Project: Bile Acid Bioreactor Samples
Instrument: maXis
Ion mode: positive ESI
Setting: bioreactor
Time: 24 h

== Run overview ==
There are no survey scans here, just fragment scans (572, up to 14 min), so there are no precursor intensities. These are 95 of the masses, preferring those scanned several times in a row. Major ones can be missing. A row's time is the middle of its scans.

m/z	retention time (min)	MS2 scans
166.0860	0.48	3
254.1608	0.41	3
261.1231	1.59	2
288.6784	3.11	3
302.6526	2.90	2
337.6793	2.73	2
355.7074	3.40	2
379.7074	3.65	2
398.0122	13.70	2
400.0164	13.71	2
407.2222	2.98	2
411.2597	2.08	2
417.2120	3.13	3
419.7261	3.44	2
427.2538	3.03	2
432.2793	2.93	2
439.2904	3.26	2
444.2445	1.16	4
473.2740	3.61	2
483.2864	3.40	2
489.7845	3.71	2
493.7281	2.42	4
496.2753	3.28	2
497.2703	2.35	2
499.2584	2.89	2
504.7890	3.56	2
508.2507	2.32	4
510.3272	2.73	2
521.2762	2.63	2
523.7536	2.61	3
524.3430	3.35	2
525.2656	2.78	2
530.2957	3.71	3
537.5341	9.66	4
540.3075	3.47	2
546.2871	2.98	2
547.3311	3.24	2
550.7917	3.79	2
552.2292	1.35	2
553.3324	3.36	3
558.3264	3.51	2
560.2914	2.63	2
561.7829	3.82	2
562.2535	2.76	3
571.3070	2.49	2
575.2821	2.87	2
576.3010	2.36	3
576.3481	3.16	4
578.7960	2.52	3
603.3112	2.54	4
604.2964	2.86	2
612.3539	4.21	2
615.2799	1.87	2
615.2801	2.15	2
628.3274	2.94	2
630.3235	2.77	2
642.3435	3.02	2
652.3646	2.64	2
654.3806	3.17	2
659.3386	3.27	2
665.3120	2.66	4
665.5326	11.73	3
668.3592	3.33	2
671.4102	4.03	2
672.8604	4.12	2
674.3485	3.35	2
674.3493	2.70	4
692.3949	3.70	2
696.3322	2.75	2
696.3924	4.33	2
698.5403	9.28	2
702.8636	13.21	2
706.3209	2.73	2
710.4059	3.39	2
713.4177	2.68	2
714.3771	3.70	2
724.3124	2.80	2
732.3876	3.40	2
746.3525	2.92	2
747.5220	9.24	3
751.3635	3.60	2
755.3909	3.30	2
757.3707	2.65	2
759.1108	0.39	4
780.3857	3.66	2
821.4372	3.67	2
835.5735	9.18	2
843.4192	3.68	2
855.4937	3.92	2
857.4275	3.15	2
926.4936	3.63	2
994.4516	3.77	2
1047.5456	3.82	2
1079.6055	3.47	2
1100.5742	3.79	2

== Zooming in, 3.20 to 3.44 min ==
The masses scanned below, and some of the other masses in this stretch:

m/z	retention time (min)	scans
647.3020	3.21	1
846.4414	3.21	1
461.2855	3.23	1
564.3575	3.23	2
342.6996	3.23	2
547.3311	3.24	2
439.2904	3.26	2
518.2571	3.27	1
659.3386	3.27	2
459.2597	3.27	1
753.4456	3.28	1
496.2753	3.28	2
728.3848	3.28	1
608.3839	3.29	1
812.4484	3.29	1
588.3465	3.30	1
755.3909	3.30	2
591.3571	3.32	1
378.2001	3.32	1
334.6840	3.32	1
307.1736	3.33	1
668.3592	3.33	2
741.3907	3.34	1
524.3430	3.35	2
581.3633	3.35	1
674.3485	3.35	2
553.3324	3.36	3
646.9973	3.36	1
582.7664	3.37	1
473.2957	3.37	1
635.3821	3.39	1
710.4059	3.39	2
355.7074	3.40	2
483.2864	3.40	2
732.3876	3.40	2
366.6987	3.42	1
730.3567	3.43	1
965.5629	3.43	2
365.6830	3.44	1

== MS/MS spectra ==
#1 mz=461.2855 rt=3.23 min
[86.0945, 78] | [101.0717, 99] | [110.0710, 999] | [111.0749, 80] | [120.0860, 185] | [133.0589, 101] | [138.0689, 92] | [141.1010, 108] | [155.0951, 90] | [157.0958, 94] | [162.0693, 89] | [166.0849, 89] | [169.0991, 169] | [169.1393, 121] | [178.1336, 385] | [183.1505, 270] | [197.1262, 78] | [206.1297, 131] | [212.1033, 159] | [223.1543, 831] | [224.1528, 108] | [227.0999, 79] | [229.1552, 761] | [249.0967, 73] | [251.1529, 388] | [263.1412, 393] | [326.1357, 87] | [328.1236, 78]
By mass alone: 101.0717 C4H9N2O+, 86.0945 C5H12N+.

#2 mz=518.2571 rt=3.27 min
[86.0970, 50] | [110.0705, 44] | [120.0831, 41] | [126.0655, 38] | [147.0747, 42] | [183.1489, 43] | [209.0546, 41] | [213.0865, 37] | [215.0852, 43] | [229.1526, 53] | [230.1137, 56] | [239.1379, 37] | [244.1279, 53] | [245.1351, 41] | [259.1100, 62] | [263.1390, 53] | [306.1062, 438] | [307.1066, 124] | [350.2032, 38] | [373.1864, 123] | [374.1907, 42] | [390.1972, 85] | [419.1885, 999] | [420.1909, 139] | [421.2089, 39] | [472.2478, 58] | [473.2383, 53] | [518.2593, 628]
C23H37N5NaO7+; most likely C23H37N5O7 as [M+Na]+. No structure assigned. A better scan would help confirm this.

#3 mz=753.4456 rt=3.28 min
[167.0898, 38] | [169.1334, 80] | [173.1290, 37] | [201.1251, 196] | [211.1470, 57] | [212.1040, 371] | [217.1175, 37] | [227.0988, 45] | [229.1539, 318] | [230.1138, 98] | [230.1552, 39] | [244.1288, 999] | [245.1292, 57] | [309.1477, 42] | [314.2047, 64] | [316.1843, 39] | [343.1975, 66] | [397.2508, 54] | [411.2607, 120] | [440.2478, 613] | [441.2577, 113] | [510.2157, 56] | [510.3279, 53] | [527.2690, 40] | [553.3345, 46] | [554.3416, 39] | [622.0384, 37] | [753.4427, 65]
C35H61N8O10+; most likely C35H60N8O10 as [M+H]+. No structure assigned.

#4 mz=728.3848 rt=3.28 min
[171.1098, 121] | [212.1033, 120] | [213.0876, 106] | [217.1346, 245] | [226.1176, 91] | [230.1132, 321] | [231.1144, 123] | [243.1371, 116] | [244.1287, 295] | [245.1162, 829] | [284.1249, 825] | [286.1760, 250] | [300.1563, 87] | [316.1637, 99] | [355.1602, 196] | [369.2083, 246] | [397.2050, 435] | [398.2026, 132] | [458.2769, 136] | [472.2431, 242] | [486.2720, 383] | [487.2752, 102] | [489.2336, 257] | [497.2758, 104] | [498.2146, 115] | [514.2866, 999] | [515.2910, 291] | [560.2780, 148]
Tentative composition C32H54N7O12+.

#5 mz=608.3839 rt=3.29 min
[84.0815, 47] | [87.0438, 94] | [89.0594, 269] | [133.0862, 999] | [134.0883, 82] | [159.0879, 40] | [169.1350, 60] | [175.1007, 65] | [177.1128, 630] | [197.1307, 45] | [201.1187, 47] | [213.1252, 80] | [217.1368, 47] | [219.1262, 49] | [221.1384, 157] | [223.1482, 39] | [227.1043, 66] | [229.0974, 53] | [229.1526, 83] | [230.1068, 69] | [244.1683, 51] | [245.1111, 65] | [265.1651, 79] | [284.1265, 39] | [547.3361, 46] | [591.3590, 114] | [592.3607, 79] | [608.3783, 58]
C26H54O14, seen as [M+NH4]+; assigned to HO-PEG13-OH, OCCOCCOCCOCCOCCOCCOCCOCCOCCOCCOCCOCCOCCO. Class: Organooxygen compounds.
Structure candidates for C26H54O14 [M+NH4]+, most likely first: 90% HO-PEG13-OH, OCCOCCOCCOCCOCCOCCOCCOCCOCCOCCOCCOCCOCCO; 10% something else

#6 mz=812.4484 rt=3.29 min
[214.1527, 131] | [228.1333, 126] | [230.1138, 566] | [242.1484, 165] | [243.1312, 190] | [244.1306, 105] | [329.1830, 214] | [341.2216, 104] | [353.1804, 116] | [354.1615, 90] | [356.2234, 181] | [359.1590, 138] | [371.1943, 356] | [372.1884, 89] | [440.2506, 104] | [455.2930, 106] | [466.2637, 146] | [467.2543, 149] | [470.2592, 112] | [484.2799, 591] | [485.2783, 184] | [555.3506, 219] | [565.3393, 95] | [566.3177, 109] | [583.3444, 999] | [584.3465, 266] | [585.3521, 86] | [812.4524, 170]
C36H62N9O12+; most likely C36H61N9O12 as [M+H]+. No structure assigned.

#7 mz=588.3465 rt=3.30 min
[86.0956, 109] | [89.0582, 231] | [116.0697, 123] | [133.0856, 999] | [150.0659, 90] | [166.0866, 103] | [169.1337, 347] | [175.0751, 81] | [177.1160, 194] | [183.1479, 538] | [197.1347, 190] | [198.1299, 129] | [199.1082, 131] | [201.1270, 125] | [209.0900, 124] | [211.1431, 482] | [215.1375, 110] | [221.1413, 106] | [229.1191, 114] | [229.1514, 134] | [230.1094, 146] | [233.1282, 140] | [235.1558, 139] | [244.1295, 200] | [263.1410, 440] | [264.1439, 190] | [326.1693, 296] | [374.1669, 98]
By mass alone: 116.0697 C5H10NO2+, 89.0582 C4H9O2+, 86.0956 C5H12N+. Often a marker: 89.0582 (polyethylene glycol unit); isomers are possible.

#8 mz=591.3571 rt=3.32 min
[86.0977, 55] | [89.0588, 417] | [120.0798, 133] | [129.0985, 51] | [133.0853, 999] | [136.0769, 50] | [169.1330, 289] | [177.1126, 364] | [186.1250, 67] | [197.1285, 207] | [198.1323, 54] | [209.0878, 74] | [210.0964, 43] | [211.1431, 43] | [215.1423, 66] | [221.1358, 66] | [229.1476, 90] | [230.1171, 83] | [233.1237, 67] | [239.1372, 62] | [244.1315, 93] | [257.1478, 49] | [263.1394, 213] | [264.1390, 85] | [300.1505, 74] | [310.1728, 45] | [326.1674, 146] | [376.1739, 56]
Comes out with scan 5, and the two masses fit one molecule, C26H54O14, as [M+NH4]+ there and [M+H]+ here. Going by this scan only: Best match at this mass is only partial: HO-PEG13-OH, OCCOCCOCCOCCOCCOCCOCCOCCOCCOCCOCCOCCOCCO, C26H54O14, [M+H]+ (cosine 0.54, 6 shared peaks). By mass alone: 89.0588 C4H9O2+, 86.0977 C5H12N+. Often a marker: 89.0588 (polyethylene glycol unit); isomers are possible.

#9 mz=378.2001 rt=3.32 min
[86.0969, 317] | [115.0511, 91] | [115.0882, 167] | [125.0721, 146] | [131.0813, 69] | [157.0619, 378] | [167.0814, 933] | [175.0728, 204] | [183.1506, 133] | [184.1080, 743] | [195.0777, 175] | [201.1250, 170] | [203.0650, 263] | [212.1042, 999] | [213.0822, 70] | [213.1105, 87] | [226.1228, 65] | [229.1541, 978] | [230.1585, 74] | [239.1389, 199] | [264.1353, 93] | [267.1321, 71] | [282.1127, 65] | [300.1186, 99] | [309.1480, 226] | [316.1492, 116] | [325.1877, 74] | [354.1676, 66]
Reads as magnesium adduct ion (MgC18H30N2O5+).

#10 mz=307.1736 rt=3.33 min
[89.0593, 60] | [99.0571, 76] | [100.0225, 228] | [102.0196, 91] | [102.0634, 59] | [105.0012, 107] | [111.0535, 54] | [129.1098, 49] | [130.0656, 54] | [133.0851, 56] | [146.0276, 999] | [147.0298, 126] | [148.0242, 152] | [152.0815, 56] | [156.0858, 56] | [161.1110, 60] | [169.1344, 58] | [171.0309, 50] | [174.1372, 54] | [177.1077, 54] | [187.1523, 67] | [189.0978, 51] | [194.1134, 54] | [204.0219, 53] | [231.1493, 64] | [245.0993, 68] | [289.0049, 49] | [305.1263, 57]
By mass alone: 102.0196 C3H4NO3+, 99.0571 C4H7N2O+, 89.0593 C4H9O2+.

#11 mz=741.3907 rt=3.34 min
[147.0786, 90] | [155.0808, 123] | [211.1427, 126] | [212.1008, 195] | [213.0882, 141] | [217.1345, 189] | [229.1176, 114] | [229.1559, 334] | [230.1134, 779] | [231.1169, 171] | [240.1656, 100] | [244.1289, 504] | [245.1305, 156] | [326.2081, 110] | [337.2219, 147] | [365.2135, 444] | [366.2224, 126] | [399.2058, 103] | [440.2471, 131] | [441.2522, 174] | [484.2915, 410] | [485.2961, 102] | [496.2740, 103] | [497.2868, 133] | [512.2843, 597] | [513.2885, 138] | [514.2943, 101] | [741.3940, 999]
C36H53N8O9+; most likely C36H52N8O9 as [M+H]+. No structure assigned. A better scan would help confirm this.
Structure candidates for C36H52N8O9 [M+H]+, most likely first: 28% CCC(C)C(NC(=O)C1CCCN1C(=O)CNC(=O)C1CCCN1C(=O)C(N)Cc1ccccc1)C(=O)N1CCCC1C(=O)NC(CC(N)=O)C(=O)O; 72% something else

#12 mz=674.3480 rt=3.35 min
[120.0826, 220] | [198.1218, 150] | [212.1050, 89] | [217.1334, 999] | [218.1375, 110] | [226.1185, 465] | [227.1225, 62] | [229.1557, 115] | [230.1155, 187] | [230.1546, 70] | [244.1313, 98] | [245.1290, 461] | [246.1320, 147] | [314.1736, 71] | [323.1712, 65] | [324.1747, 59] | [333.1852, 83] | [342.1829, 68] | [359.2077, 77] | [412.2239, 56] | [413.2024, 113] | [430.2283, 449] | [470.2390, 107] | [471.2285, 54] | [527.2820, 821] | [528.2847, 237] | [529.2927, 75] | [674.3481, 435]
[M+H]+ of C32H47N7O9; probably CC(C)C(NC(=O)C(CO)NC(=O)C(CCC(N)=O)NC(=O)C1CCCN1C(=O)C1CCCN1C(=O)C(N)Cc1ccccc1)C(=O)O or a near isomer. Class: Polypeptides.

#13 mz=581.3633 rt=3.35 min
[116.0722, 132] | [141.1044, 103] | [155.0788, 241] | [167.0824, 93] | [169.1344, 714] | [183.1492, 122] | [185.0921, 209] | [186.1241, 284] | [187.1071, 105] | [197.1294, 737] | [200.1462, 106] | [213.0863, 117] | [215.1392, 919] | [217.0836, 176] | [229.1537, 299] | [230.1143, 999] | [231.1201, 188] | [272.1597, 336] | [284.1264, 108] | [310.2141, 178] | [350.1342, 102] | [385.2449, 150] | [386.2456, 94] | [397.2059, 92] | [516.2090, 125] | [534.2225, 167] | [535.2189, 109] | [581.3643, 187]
Tentatively CC(C)CC(NC(=O)C(NC(=O)C1CCCN1)C(C)C)C(=O)NCC(=O)N1CCCC1C(=O)NC(C(=O)O)C(C)C or a related isomer (C28H48N6O7, [M+H]+).
Structure candidates for C28H48N6O7 [M+H]+, most likely first: 41% CC(C)CC(NC(=O)C(NC(=O)C1CCCN1)C(C)C)C(=O)NCC(=O)N1CCCC1C(=O)NC(C(=O)O)C(C)C; 59% something else

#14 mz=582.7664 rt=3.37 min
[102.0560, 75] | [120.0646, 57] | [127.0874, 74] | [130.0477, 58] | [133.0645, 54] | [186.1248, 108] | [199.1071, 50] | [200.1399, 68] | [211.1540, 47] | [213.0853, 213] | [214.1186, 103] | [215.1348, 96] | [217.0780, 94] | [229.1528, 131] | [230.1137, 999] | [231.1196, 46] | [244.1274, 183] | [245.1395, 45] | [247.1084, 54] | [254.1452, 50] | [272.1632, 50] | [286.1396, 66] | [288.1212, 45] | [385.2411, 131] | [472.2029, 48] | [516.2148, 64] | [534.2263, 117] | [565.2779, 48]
By mass alone: 120.0646 C4H10NO3+, 102.0560 C4H8NO2+.

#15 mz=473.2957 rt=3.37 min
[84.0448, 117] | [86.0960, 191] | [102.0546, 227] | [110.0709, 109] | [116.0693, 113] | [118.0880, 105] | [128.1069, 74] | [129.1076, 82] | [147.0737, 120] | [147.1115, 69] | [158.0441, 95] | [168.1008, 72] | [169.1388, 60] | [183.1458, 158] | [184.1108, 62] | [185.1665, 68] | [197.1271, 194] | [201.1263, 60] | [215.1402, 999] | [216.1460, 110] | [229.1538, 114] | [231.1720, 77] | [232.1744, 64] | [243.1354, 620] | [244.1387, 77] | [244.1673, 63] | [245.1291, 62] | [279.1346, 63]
C22H41N4O7+; most likely C22H40N4O7 as [M+H]+. No structure assigned.

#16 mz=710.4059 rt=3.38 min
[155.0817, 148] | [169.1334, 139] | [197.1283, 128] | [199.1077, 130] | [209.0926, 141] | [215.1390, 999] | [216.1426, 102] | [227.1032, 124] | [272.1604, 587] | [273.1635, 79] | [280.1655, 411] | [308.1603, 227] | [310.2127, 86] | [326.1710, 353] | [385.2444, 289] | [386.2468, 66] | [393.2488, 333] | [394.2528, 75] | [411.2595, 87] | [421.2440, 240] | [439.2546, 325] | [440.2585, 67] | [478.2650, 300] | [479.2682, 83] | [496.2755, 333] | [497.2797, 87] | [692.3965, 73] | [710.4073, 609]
Tentatively CC(C)CC(NC(=O)C(NC(=O)C1CCCN1C(=O)C(N)CCC(=O)O)C(C)C)C(=O)NCC(=O)N1CCCC1C(=O)NC(C(=O)O)C(C)C or a related isomer (C33H55N7O10, [M+H]+).

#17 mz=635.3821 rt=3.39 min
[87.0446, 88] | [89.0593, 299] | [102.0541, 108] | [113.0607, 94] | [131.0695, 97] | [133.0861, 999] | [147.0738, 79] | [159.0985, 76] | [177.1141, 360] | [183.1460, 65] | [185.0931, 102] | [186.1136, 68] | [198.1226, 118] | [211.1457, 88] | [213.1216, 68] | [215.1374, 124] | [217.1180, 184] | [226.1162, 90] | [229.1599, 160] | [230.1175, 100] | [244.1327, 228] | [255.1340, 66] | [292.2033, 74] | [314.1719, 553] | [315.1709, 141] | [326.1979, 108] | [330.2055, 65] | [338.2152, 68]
Likely HO-PEG14-OH, OCCOCCOCCOCCOCCOCCOCCOCCOCCOCCOCCOCCOCCOCCO (C28H58O15, [M+H]+).
Structure candidates for C28H58O15 [M+H]+, most likely first: 85% HO-PEG14-OH, OCCOCCOCCOCCOCCOCCOCCOCCOCCOCCOCCOCCOCCOCCO; 15% something else

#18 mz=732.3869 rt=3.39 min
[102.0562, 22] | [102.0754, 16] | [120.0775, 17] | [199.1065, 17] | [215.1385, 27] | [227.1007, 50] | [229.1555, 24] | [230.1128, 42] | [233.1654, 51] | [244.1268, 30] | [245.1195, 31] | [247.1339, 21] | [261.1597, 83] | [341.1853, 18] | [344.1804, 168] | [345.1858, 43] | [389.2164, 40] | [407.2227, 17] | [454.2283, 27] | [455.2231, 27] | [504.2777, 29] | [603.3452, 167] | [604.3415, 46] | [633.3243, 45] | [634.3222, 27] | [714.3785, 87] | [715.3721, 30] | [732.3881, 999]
Elutes with scan 16, and together they fit one molecule, C33H55N7O10, as [M+H]+ there and [M+Na]+ here. Going by this scan only: C35H54N7O10+; most likely C35H53N7O10 as [M+H]+. No structure assigned. A better scan would help confirm this.

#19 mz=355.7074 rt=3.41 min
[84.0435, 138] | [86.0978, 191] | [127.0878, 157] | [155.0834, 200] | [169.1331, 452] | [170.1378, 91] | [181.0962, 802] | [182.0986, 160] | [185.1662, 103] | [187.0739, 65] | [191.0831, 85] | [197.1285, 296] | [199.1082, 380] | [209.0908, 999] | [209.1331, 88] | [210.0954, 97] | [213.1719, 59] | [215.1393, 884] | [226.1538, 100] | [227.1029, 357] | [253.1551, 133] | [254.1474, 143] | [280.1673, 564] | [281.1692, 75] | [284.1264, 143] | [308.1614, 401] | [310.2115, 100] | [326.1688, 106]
By mass alone: 86.0978 C5H12N+. Often a marker: 86.0978 (leucine or isoleucine immonium); isomers are possible.

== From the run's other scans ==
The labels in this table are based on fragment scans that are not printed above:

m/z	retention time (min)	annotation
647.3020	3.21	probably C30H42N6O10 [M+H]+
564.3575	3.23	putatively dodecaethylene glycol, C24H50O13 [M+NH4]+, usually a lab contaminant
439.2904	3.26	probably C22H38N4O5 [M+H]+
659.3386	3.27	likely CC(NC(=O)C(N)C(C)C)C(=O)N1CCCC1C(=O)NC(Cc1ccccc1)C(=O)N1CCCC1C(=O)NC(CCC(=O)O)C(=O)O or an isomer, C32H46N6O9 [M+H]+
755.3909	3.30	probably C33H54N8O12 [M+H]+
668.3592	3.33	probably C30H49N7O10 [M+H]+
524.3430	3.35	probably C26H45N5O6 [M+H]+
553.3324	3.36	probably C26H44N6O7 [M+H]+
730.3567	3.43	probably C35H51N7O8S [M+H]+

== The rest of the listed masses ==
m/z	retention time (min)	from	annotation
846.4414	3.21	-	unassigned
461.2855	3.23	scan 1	unassigned
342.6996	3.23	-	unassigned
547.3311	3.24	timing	probably [M+H]+ of the molecule that gives 564.3575 (putatively dodecaethylene glycol), usually a lab contaminant
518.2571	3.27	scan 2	probably C23H37N5O7 [M+Na]+
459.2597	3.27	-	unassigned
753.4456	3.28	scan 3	probably C35H60N8O10 [M+H]+
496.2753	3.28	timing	probably [M+H]+ of the molecule that gives 518.2571 (C23H37N5O7)
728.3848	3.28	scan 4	tentatively C32H54N7O12+
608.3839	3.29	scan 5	HO-PEG13-OH, C26H54O14 [M+NH4]+, usually a lab contaminant
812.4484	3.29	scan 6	probably C36H61N9O12 [M+H]+
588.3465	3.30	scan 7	unassigned
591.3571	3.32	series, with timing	probably [M+H]+ of the molecule that gives 608.3839 (HO-PEG13-OH), usually a lab contaminant
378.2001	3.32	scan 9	probably a magnesium adduct ion
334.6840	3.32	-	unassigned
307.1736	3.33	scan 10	unassigned
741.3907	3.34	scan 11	probably C36H52N8O9 [M+H]+
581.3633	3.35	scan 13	tentatively CC(C)CC(NC(=O)C(NC(=O)C1CCCN1)C(C)C)C(=O)NCC(=O)N1CCCC1C(=O)NC(C(=O)O)C(C)C or an isomer, C28H48N6O7 [M+H]+
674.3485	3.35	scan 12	likely CC(C)C(NC(=O)C(CO)NC(=O)C(CCC(N)=O)NC(=O)C1CCCN1C(=O)C1CCCN1C(=O)C(N)Cc1ccccc1)C(=O)O or an isomer, C32H47N7O9 [M+H]+
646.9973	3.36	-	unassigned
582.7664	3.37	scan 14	unassigned
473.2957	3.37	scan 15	probably C22H40N4O7 [M+H]+
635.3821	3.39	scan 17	likely HO-PEG14-OH, C28H58O15 [M+H]+, usually a lab contaminant
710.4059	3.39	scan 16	tentatively CC(C)CC(NC(=O)C(NC(=O)C1CCCN1C(=O)C(N)CCC(=O)O)C(C)C)C(=O)NCC(=O)N1CCCC1C(=O)NC(C(=O)O)C(C)C or an isomer, C33H55N7O10 [M+H]+
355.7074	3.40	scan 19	unassigned
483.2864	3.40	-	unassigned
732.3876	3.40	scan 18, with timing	probably C35H53N7O10 [M+H]+, though it may just be [M+Na]+ of the molecule that gives 710.4059 (C33H55N7O10)
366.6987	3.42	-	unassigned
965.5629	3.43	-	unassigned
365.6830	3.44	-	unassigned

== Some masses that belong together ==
- At 3.23 min, 2 masses probably come from one molecule, putatively dodecaethylene glycol (C24H50O13), usually a lab contaminant: 564.3575 [M+NH4]+ and 547.3311 [M+H]+.
- At 3.27 min, 2 masses probably come from one molecule, C23H37N5O7: 518.2571 [M+Na]+ and 496.2753 [M+H]+.
- At 3.29 min, 2 masses probably come from one molecule, HO-PEG13-OH (C26H54O14), usually a lab contaminant: 608.3839 [M+NH4]+ and 591.3571 [M+H]+.